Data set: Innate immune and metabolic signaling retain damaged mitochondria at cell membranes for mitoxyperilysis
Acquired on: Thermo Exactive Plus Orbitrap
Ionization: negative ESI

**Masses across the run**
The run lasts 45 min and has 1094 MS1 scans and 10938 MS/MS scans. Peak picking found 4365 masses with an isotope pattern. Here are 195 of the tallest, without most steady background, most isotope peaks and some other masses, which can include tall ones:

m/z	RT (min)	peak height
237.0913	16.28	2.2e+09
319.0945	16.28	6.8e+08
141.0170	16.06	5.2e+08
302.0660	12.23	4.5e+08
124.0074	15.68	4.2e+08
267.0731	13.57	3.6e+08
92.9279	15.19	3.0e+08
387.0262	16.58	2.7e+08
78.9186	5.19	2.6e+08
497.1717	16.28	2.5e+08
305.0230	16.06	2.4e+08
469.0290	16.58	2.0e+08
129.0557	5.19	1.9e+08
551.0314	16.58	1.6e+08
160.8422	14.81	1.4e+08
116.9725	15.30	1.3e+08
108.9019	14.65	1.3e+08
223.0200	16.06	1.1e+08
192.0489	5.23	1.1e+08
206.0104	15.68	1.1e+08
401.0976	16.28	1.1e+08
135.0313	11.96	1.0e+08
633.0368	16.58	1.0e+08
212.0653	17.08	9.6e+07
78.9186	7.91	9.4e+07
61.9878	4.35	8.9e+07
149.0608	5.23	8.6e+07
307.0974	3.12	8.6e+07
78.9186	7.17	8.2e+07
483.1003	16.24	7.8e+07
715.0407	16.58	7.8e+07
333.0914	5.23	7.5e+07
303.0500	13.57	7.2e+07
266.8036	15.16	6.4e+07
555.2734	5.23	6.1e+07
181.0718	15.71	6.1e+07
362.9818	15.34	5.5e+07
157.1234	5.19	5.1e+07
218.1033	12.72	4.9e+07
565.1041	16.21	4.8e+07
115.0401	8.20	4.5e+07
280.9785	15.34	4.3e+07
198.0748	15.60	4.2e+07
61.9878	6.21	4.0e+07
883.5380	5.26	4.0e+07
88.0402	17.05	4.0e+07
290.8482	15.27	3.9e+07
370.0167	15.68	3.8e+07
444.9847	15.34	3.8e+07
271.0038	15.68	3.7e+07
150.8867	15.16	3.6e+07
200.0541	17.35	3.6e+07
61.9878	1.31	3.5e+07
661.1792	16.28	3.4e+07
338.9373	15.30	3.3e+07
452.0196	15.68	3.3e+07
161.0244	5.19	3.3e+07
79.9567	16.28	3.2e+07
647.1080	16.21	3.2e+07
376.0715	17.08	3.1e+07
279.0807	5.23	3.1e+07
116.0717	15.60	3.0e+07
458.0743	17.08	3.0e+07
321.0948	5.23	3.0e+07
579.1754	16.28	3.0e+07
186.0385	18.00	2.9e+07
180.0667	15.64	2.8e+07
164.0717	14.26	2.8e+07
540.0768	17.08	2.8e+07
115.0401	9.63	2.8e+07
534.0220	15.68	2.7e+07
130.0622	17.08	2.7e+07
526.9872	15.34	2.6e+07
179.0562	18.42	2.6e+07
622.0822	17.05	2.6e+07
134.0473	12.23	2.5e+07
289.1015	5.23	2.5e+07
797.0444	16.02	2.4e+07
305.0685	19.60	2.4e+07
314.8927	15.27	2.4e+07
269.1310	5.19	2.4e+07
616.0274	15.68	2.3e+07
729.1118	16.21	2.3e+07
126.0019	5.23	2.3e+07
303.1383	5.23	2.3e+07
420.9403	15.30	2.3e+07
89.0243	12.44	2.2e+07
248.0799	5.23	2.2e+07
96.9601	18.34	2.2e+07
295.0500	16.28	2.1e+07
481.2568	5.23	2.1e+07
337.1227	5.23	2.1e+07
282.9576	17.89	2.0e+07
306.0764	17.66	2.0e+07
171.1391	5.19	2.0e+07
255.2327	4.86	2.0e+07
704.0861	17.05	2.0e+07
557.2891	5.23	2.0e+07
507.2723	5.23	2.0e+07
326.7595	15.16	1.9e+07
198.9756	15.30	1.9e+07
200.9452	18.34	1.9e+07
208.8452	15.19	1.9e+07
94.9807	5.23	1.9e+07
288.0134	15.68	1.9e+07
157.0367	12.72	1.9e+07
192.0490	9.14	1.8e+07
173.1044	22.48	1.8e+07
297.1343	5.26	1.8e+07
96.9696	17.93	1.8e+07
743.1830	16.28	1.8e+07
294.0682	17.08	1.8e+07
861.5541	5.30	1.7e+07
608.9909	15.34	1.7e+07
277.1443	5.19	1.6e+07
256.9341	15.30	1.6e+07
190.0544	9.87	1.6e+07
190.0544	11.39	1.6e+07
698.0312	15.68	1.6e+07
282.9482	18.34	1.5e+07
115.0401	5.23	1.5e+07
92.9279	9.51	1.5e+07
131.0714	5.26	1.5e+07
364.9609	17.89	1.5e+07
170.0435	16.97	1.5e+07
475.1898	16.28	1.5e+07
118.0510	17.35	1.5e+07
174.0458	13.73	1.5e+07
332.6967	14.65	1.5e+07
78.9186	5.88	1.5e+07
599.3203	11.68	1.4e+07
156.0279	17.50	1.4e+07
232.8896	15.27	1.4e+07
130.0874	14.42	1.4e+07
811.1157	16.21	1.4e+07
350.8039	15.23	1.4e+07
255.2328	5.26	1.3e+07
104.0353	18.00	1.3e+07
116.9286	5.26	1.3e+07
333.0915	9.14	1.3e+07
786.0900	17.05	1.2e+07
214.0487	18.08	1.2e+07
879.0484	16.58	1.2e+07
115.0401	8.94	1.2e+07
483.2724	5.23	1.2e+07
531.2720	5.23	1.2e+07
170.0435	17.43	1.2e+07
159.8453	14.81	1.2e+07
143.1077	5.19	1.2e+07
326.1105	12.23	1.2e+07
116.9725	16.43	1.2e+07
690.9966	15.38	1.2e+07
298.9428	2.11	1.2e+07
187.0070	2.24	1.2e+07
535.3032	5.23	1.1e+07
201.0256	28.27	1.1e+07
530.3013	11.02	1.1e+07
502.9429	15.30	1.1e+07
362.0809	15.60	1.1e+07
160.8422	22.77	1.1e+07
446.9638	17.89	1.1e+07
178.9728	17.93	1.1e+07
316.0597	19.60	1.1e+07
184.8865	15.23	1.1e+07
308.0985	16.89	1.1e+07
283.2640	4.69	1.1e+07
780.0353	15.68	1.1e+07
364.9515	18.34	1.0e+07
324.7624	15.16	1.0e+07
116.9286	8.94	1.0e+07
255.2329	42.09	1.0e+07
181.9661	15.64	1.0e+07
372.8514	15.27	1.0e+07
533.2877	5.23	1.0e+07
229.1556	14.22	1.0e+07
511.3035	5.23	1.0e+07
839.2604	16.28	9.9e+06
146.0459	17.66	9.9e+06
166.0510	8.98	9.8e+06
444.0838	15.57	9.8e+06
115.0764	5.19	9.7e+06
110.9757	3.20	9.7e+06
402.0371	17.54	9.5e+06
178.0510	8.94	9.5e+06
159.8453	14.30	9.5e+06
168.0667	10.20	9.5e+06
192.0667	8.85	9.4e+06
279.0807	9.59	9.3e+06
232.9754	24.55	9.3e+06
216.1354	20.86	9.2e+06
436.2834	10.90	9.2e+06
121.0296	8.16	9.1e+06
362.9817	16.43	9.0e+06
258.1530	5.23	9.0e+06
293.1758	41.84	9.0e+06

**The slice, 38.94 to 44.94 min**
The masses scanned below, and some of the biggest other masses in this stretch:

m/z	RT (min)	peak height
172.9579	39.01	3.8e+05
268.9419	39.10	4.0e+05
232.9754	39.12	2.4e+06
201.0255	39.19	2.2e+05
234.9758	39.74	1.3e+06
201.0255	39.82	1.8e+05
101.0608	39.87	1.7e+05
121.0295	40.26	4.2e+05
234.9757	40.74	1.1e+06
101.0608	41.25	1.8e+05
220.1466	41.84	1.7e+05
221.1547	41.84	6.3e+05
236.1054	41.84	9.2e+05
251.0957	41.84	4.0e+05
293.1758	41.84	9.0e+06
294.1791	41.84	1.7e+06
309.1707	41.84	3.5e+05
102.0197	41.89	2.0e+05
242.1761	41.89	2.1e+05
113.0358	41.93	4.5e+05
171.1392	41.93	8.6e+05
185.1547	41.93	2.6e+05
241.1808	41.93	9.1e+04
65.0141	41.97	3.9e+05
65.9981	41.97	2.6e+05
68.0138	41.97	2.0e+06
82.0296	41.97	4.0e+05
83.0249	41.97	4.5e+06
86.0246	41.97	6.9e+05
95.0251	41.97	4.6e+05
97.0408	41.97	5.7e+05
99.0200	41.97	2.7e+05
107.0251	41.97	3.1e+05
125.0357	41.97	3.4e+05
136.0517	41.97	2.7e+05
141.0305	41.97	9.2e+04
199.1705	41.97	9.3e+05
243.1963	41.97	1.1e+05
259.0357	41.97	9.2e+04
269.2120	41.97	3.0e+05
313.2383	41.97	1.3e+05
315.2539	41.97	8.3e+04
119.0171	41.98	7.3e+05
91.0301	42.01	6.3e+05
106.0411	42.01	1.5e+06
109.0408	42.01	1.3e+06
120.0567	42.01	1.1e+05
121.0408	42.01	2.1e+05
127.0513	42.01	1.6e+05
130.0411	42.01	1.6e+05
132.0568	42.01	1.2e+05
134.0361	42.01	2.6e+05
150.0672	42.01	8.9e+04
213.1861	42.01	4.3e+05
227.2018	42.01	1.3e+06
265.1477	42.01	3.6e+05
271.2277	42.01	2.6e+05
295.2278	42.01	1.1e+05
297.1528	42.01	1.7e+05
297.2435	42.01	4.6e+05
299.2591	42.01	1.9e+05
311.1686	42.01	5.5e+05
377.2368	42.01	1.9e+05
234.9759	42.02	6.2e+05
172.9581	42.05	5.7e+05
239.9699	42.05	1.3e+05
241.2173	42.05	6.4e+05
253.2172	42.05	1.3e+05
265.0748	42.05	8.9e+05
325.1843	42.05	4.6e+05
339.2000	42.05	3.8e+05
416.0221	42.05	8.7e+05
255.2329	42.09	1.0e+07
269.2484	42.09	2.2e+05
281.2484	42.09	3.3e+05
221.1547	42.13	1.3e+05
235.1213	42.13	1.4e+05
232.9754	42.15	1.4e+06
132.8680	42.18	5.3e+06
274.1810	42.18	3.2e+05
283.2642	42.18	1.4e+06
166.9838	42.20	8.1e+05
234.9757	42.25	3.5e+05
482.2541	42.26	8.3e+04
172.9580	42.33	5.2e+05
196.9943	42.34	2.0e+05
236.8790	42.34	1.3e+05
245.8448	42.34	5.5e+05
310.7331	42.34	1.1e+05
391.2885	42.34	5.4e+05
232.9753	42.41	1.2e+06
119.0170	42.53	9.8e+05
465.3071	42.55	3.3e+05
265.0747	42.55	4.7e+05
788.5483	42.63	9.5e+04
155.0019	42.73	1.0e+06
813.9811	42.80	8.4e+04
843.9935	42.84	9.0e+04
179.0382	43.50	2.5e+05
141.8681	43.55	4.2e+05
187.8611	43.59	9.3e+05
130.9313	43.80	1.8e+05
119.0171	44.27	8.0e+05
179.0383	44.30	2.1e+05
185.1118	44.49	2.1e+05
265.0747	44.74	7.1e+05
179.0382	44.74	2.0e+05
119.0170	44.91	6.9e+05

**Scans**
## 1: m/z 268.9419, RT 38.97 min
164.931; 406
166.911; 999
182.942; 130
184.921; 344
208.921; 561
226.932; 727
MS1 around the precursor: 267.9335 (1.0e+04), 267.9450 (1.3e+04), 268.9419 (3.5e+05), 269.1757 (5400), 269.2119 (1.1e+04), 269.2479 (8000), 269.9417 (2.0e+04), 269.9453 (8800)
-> Reads as inorganic or metal-containing ion.

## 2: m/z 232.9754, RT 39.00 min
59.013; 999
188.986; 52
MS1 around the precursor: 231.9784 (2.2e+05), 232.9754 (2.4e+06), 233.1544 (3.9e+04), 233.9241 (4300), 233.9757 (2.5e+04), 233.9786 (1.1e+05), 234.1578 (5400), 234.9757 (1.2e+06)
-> By mass alone: 59.013 C2H3O2-. Tentative formulas, best first: C7H5O7S- 0.22. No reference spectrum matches.

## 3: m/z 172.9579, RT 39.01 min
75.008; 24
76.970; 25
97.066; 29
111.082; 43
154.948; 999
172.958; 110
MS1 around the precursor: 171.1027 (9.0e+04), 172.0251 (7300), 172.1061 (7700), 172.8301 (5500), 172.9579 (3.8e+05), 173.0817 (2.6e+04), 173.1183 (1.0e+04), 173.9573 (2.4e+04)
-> Reads as inorganic or metal-containing ion.

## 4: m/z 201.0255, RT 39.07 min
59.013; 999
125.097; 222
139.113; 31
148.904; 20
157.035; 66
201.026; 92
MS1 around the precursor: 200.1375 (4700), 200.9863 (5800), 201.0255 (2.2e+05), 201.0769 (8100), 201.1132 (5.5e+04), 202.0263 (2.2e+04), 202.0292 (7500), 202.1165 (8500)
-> Formula: undetermined. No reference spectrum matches.

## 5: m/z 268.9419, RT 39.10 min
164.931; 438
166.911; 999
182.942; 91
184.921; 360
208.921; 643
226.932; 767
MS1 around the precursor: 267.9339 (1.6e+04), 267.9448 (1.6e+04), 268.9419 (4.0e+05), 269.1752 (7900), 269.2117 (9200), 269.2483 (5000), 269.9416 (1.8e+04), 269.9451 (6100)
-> Reads as inorganic or metal-containing ion.

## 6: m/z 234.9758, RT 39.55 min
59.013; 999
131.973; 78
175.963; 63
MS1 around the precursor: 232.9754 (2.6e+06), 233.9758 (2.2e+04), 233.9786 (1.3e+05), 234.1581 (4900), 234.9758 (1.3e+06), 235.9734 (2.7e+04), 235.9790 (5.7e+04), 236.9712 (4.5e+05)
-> By mass alone: 59.013 C2H3O2-. Tentative formulas, best first: C6H4ClN2O6- 0.22. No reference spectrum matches.

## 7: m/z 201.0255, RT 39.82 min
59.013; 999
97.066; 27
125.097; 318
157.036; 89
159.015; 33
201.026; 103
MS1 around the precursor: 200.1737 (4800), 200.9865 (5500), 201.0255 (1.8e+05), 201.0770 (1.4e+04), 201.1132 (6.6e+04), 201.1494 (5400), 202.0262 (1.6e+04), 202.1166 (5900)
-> Formula: undetermined. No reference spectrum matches.

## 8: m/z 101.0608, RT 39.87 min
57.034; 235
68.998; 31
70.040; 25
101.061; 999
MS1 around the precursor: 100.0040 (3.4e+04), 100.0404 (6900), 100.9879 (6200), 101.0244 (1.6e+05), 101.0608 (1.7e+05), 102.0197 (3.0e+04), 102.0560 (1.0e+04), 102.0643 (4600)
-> C5H9O2-; most likely C5H10O2 as [M-H]-. No structure assigned.
Chance of each structure for C5H10O2 [M-H]-:
  isovalerate, CC(C)CC(=O)O (0.37)
  2-methylbutanoate, CCC(C)C(=O)O (0.11)
  something else (0.52)
Fragment ions:
  57.034 C3H5O-
  101.061 C5H9O2- (precursor)

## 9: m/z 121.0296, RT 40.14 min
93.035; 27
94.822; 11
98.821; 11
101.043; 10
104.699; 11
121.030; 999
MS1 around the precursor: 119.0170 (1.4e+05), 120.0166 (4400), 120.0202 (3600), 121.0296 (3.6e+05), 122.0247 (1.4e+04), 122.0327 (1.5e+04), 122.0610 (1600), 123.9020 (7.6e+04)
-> The ion is C7H5O2-. This scan alone may not settle the call.

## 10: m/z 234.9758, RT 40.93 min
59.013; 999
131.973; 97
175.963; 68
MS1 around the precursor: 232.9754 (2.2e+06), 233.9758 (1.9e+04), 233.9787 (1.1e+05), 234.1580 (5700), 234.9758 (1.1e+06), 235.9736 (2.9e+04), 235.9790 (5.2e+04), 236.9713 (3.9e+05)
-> By mass alone: 59.013 C2H3O2-. Tentative formulas, best first: C6H4ClN2O6- 0.19. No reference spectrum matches.

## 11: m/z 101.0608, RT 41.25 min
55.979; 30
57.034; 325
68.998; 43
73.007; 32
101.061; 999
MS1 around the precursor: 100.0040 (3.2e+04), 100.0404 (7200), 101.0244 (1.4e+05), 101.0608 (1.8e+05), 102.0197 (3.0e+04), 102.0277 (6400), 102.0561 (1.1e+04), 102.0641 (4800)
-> C5H9O2-; most likely C5H10O2 as [M-H]-. No structure assigned.
Chance of each structure for C5H10O2 [M-H]-:
  isovalerate, CC(C)CC(=O)O (0.37)
  2-methylbutanoate, CCC(C)C(=O)O (0.11)
  2-(hydroxymethyl)-2-methylcyclopropan-1-ol, CC1(CO)CC1O (0.04)
  something else (0.48)
Fragment ions:
  57.034 C3H5O-
  101.061 C5H9O2- (precursor)

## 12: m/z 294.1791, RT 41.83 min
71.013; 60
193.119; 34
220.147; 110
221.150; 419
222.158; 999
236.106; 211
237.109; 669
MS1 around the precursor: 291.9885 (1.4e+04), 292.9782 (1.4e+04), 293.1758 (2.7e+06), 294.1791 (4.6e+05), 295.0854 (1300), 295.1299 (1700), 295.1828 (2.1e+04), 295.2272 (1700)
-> The ion is C17H25O4-. What was isolated is the M+1 isotope of that ion.

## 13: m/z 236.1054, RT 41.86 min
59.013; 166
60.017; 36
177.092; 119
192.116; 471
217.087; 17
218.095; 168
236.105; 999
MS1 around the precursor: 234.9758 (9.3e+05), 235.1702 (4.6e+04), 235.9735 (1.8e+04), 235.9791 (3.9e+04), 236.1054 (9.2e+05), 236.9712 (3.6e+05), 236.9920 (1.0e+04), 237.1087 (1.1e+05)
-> Losses from the precursor: H2O to 218.095, CO2 to 192.116. By mass alone: 59.013 C2H3O2-. Tentative formulas, best first: C10H19ClNO3- 0.13. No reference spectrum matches.

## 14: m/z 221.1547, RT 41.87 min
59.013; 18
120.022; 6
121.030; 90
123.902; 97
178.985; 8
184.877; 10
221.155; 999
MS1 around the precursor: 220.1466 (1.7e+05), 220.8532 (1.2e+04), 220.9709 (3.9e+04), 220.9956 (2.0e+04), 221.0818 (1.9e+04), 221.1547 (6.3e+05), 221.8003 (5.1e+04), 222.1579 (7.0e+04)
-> The ion is C14H21O2-. May be an in-source fragment.
Fragment ions:
  59.013 C2H3O2-
  121.030 C7H5O2-
  221.155 C14H21O2- (precursor)

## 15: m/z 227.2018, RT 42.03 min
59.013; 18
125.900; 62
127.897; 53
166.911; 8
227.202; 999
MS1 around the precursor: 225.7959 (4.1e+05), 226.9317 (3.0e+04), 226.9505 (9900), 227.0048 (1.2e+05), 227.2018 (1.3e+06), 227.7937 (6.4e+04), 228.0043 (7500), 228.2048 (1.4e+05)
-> Tentative composition C14H27O2-.

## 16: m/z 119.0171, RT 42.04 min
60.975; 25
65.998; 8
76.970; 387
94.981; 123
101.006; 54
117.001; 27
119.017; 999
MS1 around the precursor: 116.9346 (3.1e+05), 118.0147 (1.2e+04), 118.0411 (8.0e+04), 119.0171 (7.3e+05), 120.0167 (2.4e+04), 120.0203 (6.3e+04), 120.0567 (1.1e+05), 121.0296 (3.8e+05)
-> Reads as inorganic or metal-containing ion.

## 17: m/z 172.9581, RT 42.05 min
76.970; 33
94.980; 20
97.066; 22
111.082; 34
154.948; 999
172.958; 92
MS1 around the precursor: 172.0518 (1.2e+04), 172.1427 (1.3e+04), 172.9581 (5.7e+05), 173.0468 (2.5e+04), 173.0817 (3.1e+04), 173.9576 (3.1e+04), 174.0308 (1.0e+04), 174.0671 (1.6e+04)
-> Reads as inorganic or metal-containing ion.

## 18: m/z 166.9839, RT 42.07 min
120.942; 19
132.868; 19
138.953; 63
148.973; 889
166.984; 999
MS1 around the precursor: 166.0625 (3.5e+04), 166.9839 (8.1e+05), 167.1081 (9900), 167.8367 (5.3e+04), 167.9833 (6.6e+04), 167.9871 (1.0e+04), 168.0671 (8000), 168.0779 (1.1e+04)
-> Likely iron adduct ion: FeC3H11O2S-.

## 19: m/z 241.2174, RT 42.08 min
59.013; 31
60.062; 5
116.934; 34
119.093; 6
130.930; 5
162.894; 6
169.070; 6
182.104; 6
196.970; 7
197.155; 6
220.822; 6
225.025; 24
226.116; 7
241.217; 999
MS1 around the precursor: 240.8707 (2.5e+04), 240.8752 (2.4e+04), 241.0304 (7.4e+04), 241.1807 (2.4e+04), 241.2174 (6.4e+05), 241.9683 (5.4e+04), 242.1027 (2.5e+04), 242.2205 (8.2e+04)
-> C15H29O2-; most likely C15H30O2 as [M-H]-. No structure assigned.

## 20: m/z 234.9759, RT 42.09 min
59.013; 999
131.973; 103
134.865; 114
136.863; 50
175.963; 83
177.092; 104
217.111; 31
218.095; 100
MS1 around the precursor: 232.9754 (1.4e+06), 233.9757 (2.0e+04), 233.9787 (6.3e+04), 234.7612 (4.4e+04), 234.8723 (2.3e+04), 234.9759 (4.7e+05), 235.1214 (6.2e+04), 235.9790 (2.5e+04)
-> By mass alone: 59.013 C2H3O2-. Tentative formulas, best first: C6H4ClN2O6- 0.32. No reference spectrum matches.

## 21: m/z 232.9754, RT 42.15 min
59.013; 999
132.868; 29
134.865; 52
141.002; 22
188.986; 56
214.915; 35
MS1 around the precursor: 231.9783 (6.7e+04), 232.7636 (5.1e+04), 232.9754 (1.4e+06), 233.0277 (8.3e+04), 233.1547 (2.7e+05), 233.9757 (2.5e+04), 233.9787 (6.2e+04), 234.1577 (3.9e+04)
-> By mass alone: 59.013 C2H3O2-. Tentative formulas, best first: C7H5O7S- 0.62. Top candidate: [M-H]- of C7H6O7S. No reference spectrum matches.

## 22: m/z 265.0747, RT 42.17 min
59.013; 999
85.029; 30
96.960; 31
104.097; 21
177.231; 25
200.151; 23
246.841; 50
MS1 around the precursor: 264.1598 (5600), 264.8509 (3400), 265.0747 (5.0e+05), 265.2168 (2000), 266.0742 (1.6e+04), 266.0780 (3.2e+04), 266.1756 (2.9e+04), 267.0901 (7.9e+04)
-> Tentative composition C10H17O6S-. This scan alone may not settle the call.
Fragment ions:
  59.013 C2H3O2-

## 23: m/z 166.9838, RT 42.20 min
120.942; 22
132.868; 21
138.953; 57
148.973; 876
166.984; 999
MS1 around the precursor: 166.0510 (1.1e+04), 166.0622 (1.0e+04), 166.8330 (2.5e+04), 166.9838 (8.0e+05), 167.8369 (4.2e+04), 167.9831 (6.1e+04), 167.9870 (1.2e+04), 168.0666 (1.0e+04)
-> Likely iron adduct ion: FeC3H11O2S-.

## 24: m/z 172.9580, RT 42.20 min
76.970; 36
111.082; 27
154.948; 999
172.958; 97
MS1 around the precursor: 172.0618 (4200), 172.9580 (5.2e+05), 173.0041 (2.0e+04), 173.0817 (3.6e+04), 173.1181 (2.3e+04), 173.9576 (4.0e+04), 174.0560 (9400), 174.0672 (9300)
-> Reads as inorganic or metal-containing ion.

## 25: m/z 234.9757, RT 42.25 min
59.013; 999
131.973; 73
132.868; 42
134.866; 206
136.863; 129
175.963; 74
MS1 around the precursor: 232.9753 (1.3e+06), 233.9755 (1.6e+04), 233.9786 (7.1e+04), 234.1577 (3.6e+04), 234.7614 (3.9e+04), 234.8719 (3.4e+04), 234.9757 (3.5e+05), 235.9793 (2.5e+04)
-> By mass alone: 59.013 C2H3O2-. Tentative formulas, best first: C6H4ClN2O6- 0.17. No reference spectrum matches.

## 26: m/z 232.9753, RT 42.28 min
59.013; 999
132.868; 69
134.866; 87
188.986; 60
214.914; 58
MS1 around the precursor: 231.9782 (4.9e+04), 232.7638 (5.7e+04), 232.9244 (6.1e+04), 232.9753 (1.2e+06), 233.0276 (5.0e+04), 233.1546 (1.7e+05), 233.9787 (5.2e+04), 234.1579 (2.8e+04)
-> By mass alone: 59.013 C2H3O2-. Tentative formulas, best first: C7H5O7S- 0.55. Top candidate: [M-H]- of C7H6O7S. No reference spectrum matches.

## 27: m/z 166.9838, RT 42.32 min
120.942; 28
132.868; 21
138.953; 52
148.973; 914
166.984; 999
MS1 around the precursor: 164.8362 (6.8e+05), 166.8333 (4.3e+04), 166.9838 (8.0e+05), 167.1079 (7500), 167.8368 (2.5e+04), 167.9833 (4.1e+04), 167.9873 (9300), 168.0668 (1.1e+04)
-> Likely iron adduct ion: FeC3H11O2S-.

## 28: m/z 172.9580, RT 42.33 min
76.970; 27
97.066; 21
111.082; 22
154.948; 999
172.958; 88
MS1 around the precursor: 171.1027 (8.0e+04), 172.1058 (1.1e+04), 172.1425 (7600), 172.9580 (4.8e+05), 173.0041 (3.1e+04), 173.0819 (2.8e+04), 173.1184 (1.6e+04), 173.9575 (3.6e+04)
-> Reads as inorganic or metal-containing ion.

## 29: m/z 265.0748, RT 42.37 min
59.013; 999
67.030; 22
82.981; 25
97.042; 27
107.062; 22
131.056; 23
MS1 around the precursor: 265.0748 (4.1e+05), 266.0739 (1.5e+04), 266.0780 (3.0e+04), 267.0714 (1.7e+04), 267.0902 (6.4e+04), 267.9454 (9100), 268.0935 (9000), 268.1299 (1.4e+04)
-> Tentative composition C10H17O6S-. This scan alone may not settle the call.
Fragment ions:
  59.013 C2H3O2-

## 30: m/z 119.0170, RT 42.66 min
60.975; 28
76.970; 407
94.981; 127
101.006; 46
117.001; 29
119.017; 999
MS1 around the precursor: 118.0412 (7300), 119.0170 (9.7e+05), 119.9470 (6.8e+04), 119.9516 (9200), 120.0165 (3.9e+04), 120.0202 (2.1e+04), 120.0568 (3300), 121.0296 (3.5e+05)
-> Reads as inorganic or metal-containing ion.

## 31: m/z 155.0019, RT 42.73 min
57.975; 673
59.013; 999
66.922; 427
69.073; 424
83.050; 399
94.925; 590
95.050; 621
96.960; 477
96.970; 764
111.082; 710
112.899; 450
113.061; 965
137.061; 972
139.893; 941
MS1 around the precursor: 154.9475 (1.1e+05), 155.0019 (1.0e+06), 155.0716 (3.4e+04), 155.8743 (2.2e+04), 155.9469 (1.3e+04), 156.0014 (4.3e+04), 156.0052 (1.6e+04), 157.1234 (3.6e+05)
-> Tentative composition C3H7O5S-.

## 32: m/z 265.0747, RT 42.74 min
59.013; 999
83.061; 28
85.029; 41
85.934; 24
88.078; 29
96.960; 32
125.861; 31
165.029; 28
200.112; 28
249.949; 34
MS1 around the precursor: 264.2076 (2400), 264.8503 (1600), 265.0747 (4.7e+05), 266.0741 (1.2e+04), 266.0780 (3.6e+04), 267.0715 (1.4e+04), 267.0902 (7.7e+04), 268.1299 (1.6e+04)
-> Tentative formulas, best first: C10H17O6S- 0.53; C12H14N2O3P- 0.09. Top candidate: [M-H]- of C10H18O6S. If C10H17O6S-: peaks explained: 85.029 C4H5O2-, 59.013 C2H3O2-. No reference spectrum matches.

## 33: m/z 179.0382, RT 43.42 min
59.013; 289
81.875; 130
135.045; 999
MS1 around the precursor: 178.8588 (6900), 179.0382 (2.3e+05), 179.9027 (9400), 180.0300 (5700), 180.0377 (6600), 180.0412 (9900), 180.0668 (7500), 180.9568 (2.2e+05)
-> C6H11O4S-; most likely C6H12O4S as [M-H]-. No structure assigned.

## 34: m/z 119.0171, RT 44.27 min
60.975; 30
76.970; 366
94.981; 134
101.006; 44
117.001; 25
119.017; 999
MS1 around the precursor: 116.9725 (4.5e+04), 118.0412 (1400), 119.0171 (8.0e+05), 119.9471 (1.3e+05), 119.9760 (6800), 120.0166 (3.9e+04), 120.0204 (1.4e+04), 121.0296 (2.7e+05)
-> Reads as inorganic or metal-containing ion.

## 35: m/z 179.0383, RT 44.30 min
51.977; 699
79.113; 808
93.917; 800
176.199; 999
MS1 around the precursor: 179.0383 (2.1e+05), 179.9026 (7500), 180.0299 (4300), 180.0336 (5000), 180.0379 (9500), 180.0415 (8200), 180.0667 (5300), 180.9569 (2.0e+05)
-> Tentative composition C6H11O4S-. This scan alone may not settle the call. Some main peaks are unassigned, so the spectrum may be mixed.

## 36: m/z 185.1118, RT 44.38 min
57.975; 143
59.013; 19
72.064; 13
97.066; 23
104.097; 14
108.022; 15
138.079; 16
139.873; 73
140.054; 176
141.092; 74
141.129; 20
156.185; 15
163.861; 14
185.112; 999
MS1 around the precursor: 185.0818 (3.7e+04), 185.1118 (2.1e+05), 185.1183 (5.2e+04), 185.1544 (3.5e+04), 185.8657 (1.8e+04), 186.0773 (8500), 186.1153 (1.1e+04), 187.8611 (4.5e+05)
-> [M-H]- of C9H18N2S; best candidate, uncertain: 3-cyclohexyl-1,1-dimethylthiourea, CN(C)C(=S)NC1CCCCC1.
Chance of each structure for C9H18N2S [M-H]-:
  3-cyclohexyl-1,1-dimethylthiourea, CN(C)C(=S)NC1CCCCC1 (0.66)
  something else (0.34)
Fragment ions:
  57.975 CNS-
  140.054 C7H10NS-
  185.112 C9H17N2S- (precursor)

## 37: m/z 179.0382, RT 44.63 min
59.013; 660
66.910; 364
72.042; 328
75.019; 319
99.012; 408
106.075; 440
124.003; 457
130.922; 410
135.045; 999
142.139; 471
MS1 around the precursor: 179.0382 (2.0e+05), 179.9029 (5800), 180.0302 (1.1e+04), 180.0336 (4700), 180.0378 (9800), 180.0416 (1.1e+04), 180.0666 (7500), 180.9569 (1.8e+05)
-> Tentative composition C6H11O4S-. This scan alone may not settle the call.

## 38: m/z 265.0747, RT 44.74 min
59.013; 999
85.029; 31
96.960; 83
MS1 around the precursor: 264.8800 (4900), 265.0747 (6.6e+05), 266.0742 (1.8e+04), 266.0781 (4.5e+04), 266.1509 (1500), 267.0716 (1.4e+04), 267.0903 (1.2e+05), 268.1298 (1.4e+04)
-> By mass alone: 59.013 C2H3O2-. Tentative formulas, best first: C10H17O6S- 0.38; C12H14N2O3P- 0.11. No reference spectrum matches.

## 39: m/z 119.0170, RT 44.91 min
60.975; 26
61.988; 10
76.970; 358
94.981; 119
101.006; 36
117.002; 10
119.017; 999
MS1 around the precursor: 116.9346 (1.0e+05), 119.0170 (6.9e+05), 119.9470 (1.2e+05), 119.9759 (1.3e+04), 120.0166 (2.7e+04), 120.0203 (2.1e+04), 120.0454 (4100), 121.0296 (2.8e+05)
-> Reads as inorganic or metal-containing ion.

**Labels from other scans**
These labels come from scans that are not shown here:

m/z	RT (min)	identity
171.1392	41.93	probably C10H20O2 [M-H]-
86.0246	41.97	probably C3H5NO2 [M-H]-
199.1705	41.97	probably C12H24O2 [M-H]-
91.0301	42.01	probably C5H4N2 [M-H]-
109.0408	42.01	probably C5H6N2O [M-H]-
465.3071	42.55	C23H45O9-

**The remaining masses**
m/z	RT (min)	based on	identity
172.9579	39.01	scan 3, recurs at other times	probably an inorganic or metal-containing ion (perhaps background, or a peak's tail)
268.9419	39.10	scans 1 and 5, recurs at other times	probably an inorganic or metal-containing ion (perhaps background, or a peak's tail)
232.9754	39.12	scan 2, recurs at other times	unassigned (perhaps background, or a peak's tail)
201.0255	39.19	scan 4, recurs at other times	unassigned (perhaps background, or a peak's tail)
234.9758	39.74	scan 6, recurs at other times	unassigned (perhaps background, or a peak's tail)
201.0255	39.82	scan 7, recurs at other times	unassigned (perhaps background, or a peak's tail)
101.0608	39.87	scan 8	probably C5H10O2 [M-H]-
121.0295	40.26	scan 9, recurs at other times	probably C7H5O2- (perhaps background, or a peak's tail)
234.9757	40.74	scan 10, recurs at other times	unassigned (perhaps background, or a peak's tail)
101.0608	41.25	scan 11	probably C5H10O2 [M-H]-
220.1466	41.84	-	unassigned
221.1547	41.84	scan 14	C14H21O2-
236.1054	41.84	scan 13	unassigned
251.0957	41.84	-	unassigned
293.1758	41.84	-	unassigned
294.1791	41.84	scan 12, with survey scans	probably an isotope peak of 293.1758
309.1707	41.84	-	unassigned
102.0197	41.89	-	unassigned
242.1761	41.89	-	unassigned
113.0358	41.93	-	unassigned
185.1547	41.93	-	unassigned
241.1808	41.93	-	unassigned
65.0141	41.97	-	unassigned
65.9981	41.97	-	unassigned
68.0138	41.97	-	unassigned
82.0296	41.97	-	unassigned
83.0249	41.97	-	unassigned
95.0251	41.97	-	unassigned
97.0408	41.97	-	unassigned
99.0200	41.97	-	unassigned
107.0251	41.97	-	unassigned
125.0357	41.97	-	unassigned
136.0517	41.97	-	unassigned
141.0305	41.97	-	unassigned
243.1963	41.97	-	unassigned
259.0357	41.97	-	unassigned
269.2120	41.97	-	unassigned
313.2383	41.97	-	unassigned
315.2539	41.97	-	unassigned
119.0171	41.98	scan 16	probably an inorganic or metal-containing ion
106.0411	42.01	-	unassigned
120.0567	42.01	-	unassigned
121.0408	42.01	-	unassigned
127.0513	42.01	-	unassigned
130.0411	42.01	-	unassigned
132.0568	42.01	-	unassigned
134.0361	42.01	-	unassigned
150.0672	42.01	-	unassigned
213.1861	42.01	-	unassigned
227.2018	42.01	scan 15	tentatively C14H27O2-
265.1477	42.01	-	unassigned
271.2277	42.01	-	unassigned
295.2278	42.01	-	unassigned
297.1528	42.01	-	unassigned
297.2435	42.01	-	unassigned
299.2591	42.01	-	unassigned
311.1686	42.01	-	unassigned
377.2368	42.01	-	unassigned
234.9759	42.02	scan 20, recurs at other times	unassigned (perhaps background, or a peak's tail)
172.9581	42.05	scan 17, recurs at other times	probably an inorganic or metal-containing ion (perhaps background, or a peak's tail)
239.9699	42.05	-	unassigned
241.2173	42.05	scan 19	probably C15H30O2 [M-H]-
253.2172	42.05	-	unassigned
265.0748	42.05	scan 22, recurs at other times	tentatively C10H17O6S- (perhaps background, or a peak's tail)
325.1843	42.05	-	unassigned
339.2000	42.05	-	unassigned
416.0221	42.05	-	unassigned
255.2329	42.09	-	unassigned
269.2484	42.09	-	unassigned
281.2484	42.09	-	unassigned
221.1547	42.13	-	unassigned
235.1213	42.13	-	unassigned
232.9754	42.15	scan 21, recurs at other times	unassigned (perhaps background, or a peak's tail)
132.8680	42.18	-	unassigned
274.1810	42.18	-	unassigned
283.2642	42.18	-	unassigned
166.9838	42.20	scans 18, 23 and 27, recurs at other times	probably an iron adduct ion (perhaps background, or a peak's tail)
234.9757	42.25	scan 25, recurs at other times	unassigned (perhaps background, or a peak's tail)
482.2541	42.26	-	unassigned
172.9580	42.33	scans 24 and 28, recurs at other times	probably an inorganic or metal-containing ion (perhaps background, or a peak's tail)
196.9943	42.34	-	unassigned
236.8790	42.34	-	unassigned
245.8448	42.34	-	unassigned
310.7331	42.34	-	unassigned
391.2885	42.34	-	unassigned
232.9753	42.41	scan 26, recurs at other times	unassigned (perhaps background, or a peak's tail)
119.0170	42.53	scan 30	probably an inorganic or metal-containing ion
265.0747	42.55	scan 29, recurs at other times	tentatively C10H17O6S- (perhaps background, or a peak's tail)
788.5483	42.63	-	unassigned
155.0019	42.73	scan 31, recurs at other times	tentatively C3H7O5S- (perhaps background, or a peak's tail)
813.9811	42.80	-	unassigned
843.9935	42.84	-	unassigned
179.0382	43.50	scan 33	probably C6H12O4S [M-H]-
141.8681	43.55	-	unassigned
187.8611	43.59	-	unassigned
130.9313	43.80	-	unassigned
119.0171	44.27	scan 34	probably an inorganic or metal-containing ion
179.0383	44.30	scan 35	tentatively C6H11O4S- (the spectrum may be mixed)
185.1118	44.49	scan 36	tentatively 3-cyclohexyl-1,1-dimethylthiourea, C9H18N2S [M-H]-
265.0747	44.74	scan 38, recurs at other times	unassigned (perhaps background, or a peak's tail)
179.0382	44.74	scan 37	tentatively C6H11O4S-
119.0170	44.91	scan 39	probably an inorganic or metal-containing ion